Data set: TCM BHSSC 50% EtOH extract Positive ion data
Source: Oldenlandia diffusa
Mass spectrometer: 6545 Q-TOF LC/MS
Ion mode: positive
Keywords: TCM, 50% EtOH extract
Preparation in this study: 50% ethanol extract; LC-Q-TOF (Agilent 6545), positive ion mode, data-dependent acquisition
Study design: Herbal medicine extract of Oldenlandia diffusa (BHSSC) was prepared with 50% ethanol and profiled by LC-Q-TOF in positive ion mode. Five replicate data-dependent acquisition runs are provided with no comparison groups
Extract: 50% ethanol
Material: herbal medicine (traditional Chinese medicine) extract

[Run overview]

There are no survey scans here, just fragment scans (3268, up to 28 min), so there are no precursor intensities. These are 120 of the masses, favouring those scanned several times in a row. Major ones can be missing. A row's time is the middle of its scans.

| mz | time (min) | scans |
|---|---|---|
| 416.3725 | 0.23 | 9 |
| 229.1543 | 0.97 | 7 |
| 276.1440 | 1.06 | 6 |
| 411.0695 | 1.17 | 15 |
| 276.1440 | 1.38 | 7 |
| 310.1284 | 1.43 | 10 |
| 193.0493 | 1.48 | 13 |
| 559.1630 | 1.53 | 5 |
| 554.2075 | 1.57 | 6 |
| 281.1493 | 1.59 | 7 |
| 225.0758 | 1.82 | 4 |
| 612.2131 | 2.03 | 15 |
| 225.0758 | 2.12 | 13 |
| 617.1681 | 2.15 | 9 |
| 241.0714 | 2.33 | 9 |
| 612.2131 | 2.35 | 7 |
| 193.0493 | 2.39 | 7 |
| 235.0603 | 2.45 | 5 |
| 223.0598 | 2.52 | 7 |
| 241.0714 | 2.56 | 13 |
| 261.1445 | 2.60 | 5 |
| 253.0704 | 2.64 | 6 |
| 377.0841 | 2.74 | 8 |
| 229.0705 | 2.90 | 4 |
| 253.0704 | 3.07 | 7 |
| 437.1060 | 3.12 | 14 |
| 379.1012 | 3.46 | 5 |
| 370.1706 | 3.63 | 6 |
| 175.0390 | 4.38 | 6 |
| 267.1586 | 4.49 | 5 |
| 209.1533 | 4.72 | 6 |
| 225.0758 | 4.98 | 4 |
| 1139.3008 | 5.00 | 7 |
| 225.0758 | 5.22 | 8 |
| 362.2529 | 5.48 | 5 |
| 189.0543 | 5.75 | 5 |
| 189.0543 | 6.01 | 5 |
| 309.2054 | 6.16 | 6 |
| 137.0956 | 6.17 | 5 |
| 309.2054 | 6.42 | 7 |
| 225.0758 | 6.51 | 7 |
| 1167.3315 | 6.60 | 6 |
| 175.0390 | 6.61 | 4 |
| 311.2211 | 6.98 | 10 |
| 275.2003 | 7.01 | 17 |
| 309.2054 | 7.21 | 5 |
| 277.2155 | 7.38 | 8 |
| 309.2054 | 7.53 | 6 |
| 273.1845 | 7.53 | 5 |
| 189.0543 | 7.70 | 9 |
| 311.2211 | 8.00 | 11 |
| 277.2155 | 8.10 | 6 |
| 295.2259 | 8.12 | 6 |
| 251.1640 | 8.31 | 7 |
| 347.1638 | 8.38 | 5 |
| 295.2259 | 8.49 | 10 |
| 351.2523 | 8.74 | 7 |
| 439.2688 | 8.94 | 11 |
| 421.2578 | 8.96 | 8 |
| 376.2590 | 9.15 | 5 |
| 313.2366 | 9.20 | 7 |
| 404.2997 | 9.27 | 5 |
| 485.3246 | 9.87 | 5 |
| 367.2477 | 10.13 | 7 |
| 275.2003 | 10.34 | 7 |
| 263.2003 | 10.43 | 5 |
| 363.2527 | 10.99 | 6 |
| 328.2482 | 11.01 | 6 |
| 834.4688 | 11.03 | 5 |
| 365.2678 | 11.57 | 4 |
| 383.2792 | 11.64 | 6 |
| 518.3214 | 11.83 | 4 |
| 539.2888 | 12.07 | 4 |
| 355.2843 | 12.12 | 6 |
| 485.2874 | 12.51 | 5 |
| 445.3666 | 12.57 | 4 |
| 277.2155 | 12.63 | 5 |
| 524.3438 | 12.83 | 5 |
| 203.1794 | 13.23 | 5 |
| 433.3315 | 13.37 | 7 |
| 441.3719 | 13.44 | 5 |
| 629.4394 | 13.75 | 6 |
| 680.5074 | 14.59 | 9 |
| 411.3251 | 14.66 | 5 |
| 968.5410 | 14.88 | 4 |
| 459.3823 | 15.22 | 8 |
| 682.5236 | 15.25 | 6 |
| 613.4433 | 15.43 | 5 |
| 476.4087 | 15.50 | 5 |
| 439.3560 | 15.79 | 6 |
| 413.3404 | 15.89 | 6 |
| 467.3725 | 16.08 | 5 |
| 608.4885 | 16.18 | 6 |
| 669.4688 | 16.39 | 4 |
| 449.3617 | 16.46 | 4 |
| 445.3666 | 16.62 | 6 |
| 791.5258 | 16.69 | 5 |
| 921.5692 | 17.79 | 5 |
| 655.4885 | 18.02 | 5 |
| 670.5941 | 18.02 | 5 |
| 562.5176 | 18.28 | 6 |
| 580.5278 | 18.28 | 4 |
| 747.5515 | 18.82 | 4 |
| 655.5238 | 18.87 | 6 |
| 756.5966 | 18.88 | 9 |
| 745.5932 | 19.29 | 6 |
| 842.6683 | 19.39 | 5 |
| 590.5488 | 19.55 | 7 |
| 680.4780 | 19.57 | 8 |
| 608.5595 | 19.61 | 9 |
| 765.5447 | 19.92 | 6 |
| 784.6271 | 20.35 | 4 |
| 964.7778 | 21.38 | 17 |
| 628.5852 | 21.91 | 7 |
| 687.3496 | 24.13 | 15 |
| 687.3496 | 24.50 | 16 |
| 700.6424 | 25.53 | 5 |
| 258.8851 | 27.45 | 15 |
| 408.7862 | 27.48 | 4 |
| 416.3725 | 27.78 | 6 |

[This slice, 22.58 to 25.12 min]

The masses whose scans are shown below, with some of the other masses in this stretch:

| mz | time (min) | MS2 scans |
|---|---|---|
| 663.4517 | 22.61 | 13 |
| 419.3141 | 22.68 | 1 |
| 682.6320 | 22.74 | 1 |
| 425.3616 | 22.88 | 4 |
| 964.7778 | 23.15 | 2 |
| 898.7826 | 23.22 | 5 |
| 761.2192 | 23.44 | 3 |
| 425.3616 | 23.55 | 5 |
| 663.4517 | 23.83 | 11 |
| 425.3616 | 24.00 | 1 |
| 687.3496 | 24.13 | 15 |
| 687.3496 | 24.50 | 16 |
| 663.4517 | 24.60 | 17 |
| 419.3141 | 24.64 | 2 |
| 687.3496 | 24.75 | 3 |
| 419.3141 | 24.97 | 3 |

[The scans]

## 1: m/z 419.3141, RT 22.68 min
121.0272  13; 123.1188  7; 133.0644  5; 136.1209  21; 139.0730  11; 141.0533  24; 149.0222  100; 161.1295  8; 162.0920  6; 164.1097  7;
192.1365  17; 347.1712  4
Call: Likely formula C26H42O4 ([M+H]+, ion C26H43O4+). Confidence 0.81.
Candidates for C26H42O4 [M+H]+, with the chance of each: Diisononyl phthalate, CC(C)CCCCCCOC(=O)c1ccccc1C(=O)OCCCCCCC(C)C (11%); CCCCCCCCCCCCOC(=O)c1ccccc1C(=O)OC(CC)C(C)C (6%); Octyl decyl phthalate, CCCCCCCCCCOC(=O)c1ccccc1C(=O)OCCCCCCCC (6%); Dinonyl phthalate, CCCCCCCCCOC(=O)c1ccccc1C(=O)OCCCCCCCCC (5%); other (72%)
Assigned peaks: 149.0222 C8H5O3+; 141.0533 C7H9O3+; 133.0644 C9H9O+; 121.0272 C7H5O2+

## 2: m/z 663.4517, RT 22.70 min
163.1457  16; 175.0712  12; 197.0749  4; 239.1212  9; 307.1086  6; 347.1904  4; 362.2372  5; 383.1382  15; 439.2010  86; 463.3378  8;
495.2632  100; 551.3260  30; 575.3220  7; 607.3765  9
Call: No confident formula. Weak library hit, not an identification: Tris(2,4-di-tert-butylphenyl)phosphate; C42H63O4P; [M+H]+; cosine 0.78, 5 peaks.

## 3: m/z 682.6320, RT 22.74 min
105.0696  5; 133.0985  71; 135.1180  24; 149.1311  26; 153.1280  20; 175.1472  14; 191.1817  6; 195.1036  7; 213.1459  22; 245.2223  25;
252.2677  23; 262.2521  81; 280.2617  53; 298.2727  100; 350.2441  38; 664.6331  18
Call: Likely the lipid Cer 42:1;O4 (C42H83NO5, [M+H]+). Confidence 0.74.
Assigned peaks: 298.2727 C18H36NO2+; 280.2617 C18H34NO+; 262.2521 C18H32N+; 252.2677 C17H34N+; 175.1472 C13H19+; 149.1311 C11H17+; 105.0696 C8H9+

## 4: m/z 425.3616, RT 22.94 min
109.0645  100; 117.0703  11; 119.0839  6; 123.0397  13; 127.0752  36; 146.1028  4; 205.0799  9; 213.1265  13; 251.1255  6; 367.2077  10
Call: Tentatively DINCH, CC(C)CCCCCCOC(=O)C1CCCCC1C(=O)OCCCCCCC(C)C (C26H48O4, [M+H]+). Confidence 0.52. Likely class: Fatty Acyls. A better scan would help confirm this.
Candidates for C26H48O4 [M+H]+, with the chance of each: DINCH, CC(C)CCCCCCOC(=O)C1CCCCC1C(=O)OCCCCCCC(C)C (52%); dinonyl cyclohexane-1,2-dicarboxylate, CCCCCCCCCOC(=O)C1CCCCC1C(=O)OCCCCCCCCC (9%); other (39%)
Assigned peaks: 127.0752 C7H11O2+; 117.0703 C9H9+; 109.0645 C7H9O+

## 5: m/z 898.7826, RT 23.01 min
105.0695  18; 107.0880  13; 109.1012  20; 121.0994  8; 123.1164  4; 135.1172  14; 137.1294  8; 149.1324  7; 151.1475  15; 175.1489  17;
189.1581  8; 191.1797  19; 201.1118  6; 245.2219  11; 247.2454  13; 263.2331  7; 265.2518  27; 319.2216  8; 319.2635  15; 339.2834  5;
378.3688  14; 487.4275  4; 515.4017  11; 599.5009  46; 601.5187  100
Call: Level 3: TG 54:5 | C57H100O6 | [M+NH4]+.
Assigned peaks: 599.5009 C39H67O4+; 487.4275 C36H55+; 265.2518 C18H33O+; 201.1118 C10H17O4+; 151.1475 C11H19+; 149.1324 C11H17+; 123.1164 C9H15+; 109.1012 C8H13+; 105.0695 C8H9+

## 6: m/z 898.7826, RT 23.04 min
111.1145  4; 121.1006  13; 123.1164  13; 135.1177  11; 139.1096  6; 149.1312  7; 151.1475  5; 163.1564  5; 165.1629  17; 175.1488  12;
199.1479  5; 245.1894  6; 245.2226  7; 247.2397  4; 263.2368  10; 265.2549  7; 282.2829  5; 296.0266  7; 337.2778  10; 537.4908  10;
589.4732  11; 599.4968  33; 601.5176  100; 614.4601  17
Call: Level 3: TG 54:5 | C57H100O6 | [M+NH4]+.
Assigned peaks: 601.5176 C39H69O4+; 245.1894 C17H25O+; 199.1479 C15H19+; 165.1629 C12H21+; 151.1475 C11H19+; 149.1312 C11H17+; 123.1164 C9H15+

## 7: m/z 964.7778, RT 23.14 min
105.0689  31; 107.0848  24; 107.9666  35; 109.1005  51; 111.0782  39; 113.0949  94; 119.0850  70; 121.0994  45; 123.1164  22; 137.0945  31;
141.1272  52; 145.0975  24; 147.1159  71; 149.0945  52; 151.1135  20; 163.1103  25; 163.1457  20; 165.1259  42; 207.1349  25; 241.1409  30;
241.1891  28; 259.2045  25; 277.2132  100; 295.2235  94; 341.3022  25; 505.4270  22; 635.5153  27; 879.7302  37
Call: Small ions: 147.1159 C11H15+, 141.1272 C9H17O+, 123.1164 C9H15+, 119.0850 C9H11+, 109.1005 C8H13+, 107.0848 C8H11+, 105.0689 C8H9+. No confident formula. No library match.

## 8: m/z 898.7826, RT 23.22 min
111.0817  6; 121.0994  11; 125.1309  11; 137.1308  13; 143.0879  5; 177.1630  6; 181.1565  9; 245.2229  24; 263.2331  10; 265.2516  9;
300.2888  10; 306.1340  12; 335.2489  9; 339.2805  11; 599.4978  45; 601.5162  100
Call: Level 3: TG 54:5 | C57H100O6 | [M+NH4]+.
Assigned peaks: 601.5162 C39H69O4+; 300.2888 C18H38NO2+; 265.2516 C18H33O+; 177.1630 C13H21+; 125.1309 C9H17+

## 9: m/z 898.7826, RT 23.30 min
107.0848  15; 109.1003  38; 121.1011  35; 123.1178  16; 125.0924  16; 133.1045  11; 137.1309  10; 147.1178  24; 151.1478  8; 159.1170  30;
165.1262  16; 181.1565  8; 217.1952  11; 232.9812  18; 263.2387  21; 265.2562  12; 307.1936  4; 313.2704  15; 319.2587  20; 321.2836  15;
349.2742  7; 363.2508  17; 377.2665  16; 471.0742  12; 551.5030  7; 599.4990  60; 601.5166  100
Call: [M+NH4]+ of TG 54:5, C57H100O6 (rule-based lipid annotation).
Assigned peaks: 601.5166 C39H69O4+; 599.4990 C39H67O4+; 377.2665 C23H37O4+; 363.2508 C22H35O4+; 165.1262 C11H17O+; 159.1170 C12H15+; 151.1478 C11H19+; 137.1309 C10H17+; 109.1003 C8H13+; 107.0848 C8H11+

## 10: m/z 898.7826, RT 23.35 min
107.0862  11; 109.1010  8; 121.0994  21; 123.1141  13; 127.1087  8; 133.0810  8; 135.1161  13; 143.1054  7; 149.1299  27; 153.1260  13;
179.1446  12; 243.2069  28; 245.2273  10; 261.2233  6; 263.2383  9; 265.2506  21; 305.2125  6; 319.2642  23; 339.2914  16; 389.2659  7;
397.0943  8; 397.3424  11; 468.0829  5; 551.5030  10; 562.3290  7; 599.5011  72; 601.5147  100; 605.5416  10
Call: triacylglycerol; TG 54:5; C57H100O6; [M+NH4]+.
Assigned peaks: 601.5147 C39H69O4+; 599.5011 C39H67O4+; 389.2659 C24H37O4+; 339.2914 C24H37N+•; 265.2506 C18H33O+; 153.1260 C10H17O+; 143.1054 C8H15O2+; 135.1161 C10H15+; 109.1010 C8H13+

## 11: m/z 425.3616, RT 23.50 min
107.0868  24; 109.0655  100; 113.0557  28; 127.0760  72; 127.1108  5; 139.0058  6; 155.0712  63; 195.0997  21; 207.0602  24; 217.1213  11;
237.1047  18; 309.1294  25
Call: Ion formula probably C26H49O4+. A better scan would help confirm this.

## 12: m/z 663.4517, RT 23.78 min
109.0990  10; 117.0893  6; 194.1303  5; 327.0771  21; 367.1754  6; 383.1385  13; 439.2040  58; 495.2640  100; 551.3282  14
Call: Likely Tris(2,4-di-tert-butylphenyl)phosphate, CC(C)(C)c1ccc(OP(=O)(Oc2ccc(C(C)(C)C)cc2C(C)(C)C)Oc2ccc(C(C)(C)C)cc2C(C)(C)C)c(C(C)(C)C)c1 (C42H63O4P, [M+H]+). A better scan would help confirm this. Confidence 0.74.
Candidates for C42H63O4P [M+H]+, with the chance of each: Tris(2,4-di-tert-butylphenyl)phosphate, CC(C)(C)c1ccc(OP(=O)(Oc2ccc(C(C)(C)C)cc2C(C)(C)C)Oc2ccc(C(C)(C)C)cc2C(C)(C)C)c(C(C)(C)C)c1 (74%); tris(3,5-ditert-butylphenyl) phosphate, CC(C)(C)c1cc(OP(=O)(Oc2cc(C(C)(C)C)cc(C(C)(C)C)c2)Oc2cc(C(C)(C)C)cc(C(C)(C)C)c2)cc(C(C)(C)C)c1 (4%); other (22%)
Assigned peaks: 495.2640 C30H40O4P+ (C12H24 lost); 383.1385 C22H24O4P+; 327.0771 C18H16O4P+

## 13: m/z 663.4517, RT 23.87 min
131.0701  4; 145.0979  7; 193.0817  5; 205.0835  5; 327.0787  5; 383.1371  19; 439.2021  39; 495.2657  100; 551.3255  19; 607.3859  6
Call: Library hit: Tris(2,4-di-tert-butylphenyl)phosphate; C42H63O4P; [M+H]+; CC(C)(C)c1ccc(OP(=O)(Oc2ccc(C(C)(C)C)cc2C(C)(C)C)Oc2ccc(C(C)(C)C)cc2C(C)(C)C)c(C(C)(C)C)c1.
Assigned peaks: 607.3859 C38H56O4P+ (C4H8 lost); 551.3255 C34H48O4P+ (C8H16 lost); 439.2021 C26H32O4P+

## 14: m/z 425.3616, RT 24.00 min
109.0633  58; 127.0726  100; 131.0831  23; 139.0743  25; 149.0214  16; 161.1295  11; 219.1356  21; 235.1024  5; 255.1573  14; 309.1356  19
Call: Likely formula C26H48O4 ([M+H]+, ion C26H49O4+). Much of the strong signal is not assigned to this ion.

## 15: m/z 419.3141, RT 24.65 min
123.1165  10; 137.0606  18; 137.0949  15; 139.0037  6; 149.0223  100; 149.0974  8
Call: Likely formula C26H42O4 ([M+H]+, ion C26H43O4+). Confidence 0.87.
Candidates for C26H42O4 [M+H]+, with the chance of each: Diisononyl phthalate, CC(C)CCCCCCOC(=O)c1ccccc1C(=O)OCCCCCCC(C)C (15%); Octyl decyl phthalate, CCCCCCCCCCOC(=O)c1ccccc1C(=O)OCCCCCCCC (6%); Dinonyl phthalate, CCCCCCCCCOC(=O)c1ccccc1C(=O)OCCCCCCCCC (3%); other (76%)
Assigned peaks: 149.0223 C8H5O3+; 137.0949 C9H13O+; 123.1165 C9H15+

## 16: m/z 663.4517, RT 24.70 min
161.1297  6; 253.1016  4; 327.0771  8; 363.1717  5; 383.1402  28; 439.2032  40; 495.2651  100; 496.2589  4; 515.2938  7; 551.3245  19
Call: Likely Tris(2,4-di-tert-butylphenyl)phosphate, CC(C)(C)c1ccc(OP(=O)(Oc2ccc(C(C)(C)C)cc2C(C)(C)C)Oc2ccc(C(C)(C)C)cc2C(C)(C)C)c(C(C)(C)C)c1 (C42H63O4P, [M+H]+). Confidence 0.80.
Candidates for C42H63O4P [M+H]+, with the chance of each: Tris(2,4-di-tert-butylphenyl)phosphate, CC(C)(C)c1ccc(OP(=O)(Oc2ccc(C(C)(C)C)cc2C(C)(C)C)Oc2ccc(C(C)(C)C)cc2C(C)(C)C)c(C(C)(C)C)c1 (80%); other (20%)
Assigned peaks: 551.3245 C34H48O4P+ (C8H16 lost); 495.2651 C30H40O4P+ (C12H24 lost); 383.1402 C22H24O4P+; 363.1717 C27H23O+; 327.0771 C18H16O4P+

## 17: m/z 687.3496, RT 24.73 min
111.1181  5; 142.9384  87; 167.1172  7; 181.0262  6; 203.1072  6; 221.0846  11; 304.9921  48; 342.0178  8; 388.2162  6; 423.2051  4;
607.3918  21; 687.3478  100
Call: Neutral losses: SO3 to 607.3918. Small ions: 167.1172 C9H15N2O+. No confident formula. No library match.

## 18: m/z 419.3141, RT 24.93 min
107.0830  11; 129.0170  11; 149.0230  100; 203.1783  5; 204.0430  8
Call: Likely formula C26H42O4 ([M+H]+, ion C26H43O4+). Confidence 0.73.
Candidates for C26H42O4 [M+H]+, with the chance of each: Diisononyl phthalate, CC(C)CCCCCCOC(=O)c1ccccc1C(=O)OCCCCCCC(C)C (26%); Octyl decyl phthalate, CCCCCCCCCCOC(=O)c1ccccc1C(=O)OCCCCCCCC (4%); other (70%)
Assigned peaks: 203.1783 C15H23+; 149.0230 C8H5O3+; 129.0170 C5H5O4+

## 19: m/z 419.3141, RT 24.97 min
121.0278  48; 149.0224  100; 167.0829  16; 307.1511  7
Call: Tentatively Diisononyl phthalate, CC(C)CCCCCCOC(=O)c1ccccc1C(=O)OCCCCCCC(C)C or a related isomer (C26H42O4, [M+H]+). Confidence 0.64.
Candidates for C26H42O4 [M+H]+, with the chance of each: Diisononyl phthalate, CC(C)CCCCCCOC(=O)c1ccccc1C(=O)OCCCCCCC(C)C (26%); Octyl decyl phthalate, CCCCCCCCCCOC(=O)c1ccccc1C(=O)OCCCCCCCC (7%); Dinonyl phthalate, CCCCCCCCCOC(=O)c1ccccc1C(=O)OCCCCCCCCC (5%); 1-O-heptyl 2-O-(9-methyldecyl) benzene-1,2-dicarboxylate, CCCCCCCOC(=O)c1ccccc1C(=O)OCCCCCCCCC(C)C (3%); other (59%)
Assigned peaks: 149.0224 C8H5O3+; 121.0278 C7H5O2+

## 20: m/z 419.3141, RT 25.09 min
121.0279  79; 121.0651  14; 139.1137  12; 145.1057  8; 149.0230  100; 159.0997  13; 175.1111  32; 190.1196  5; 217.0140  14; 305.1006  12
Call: Likely Diisononyl phthalate, CC(C)CCCCCCOC(=O)c1ccccc1C(=O)OCCCCCCC(C)C or a close isomer (C26H42O4, [M+H]+). Confidence 0.71. Likely class: Benzene and substituted derivatives.
Candidates for C26H42O4 [M+H]+, with the chance of each: Diisononyl phthalate, CC(C)CCCCCCOC(=O)c1ccccc1C(=O)OCCCCCCC(C)C (29%); Octyl decyl phthalate, CCCCCCCCCCOC(=O)c1ccccc1C(=O)OCCCCCCCC (7%); bis(2,6-dimethylheptan-2-yl) benzene-1,2-dicarboxylate, CC(C)CCCC(C)(C)OC(=O)c1ccccc1C(=O)OC(C)(C)CCCC(C)C (6%); Dinonyl phthalate, CCCCCCCCCOC(=O)c1ccccc1C(=O)OCCCCCCCCC (5%); 1-O-heptyl 2-O-(9-methyldecyl) benzene-1,2-dicarboxylate, CCCCCCCOC(=O)c1ccccc1C(=O)OCCCCCCCCC(C)C (4%); other (49%)
Assigned peaks: 175.1111 C12H15O+; 149.0230 C8H5O3+; 121.0651 C8H9O+; 121.0279 C7H5O2+

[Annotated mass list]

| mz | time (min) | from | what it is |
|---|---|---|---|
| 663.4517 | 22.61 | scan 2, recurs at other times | no label (perhaps background, or a peak's tail) |
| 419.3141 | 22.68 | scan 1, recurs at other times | probably C26H42O4 [M+H]+ (perhaps background, or a peak's tail) |
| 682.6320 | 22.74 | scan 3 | likely Cer 42:1;O4, C42H83NO5 [M+H]+ |
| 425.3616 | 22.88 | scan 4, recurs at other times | tentatively DINCH, C26H48O4 [M+H]+, usually a lab contaminant (perhaps background, or a peak's tail) |
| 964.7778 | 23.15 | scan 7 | no label |
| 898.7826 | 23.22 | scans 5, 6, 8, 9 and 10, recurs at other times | TG 54:5, C57H100O6 [M+NH4]+ (perhaps background, or a peak's tail) |
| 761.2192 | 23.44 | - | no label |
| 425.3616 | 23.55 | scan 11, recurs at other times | tentatively C26H49O4+ (perhaps background, or a peak's tail) |
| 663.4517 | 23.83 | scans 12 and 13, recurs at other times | likely Tris(2,4-di-tert-butylphenyl)phosphate, C42H63O4P [M+H]+, usually a lab contaminant (perhaps background, or a peak's tail) |
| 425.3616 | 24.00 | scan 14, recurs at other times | probably C26H48O4 [M+H]+ (the spectrum may be mixed) (perhaps background, or a peak's tail) |
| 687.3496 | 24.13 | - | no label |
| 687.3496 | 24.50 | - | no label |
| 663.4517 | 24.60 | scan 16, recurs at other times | likely Tris(2,4-di-tert-butylphenyl)phosphate, C42H63O4P [M+H]+, usually a lab contaminant (perhaps background, or a peak's tail) |
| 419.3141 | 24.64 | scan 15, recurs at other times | probably C26H42O4 [M+H]+ (perhaps background, or a peak's tail) |
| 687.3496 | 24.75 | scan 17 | no label |
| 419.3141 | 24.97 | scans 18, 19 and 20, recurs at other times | likely Diisononyl phthalate or an isomer, C26H42O4 [M+H]+, usually a lab contaminant (perhaps background, or a peak's tail) |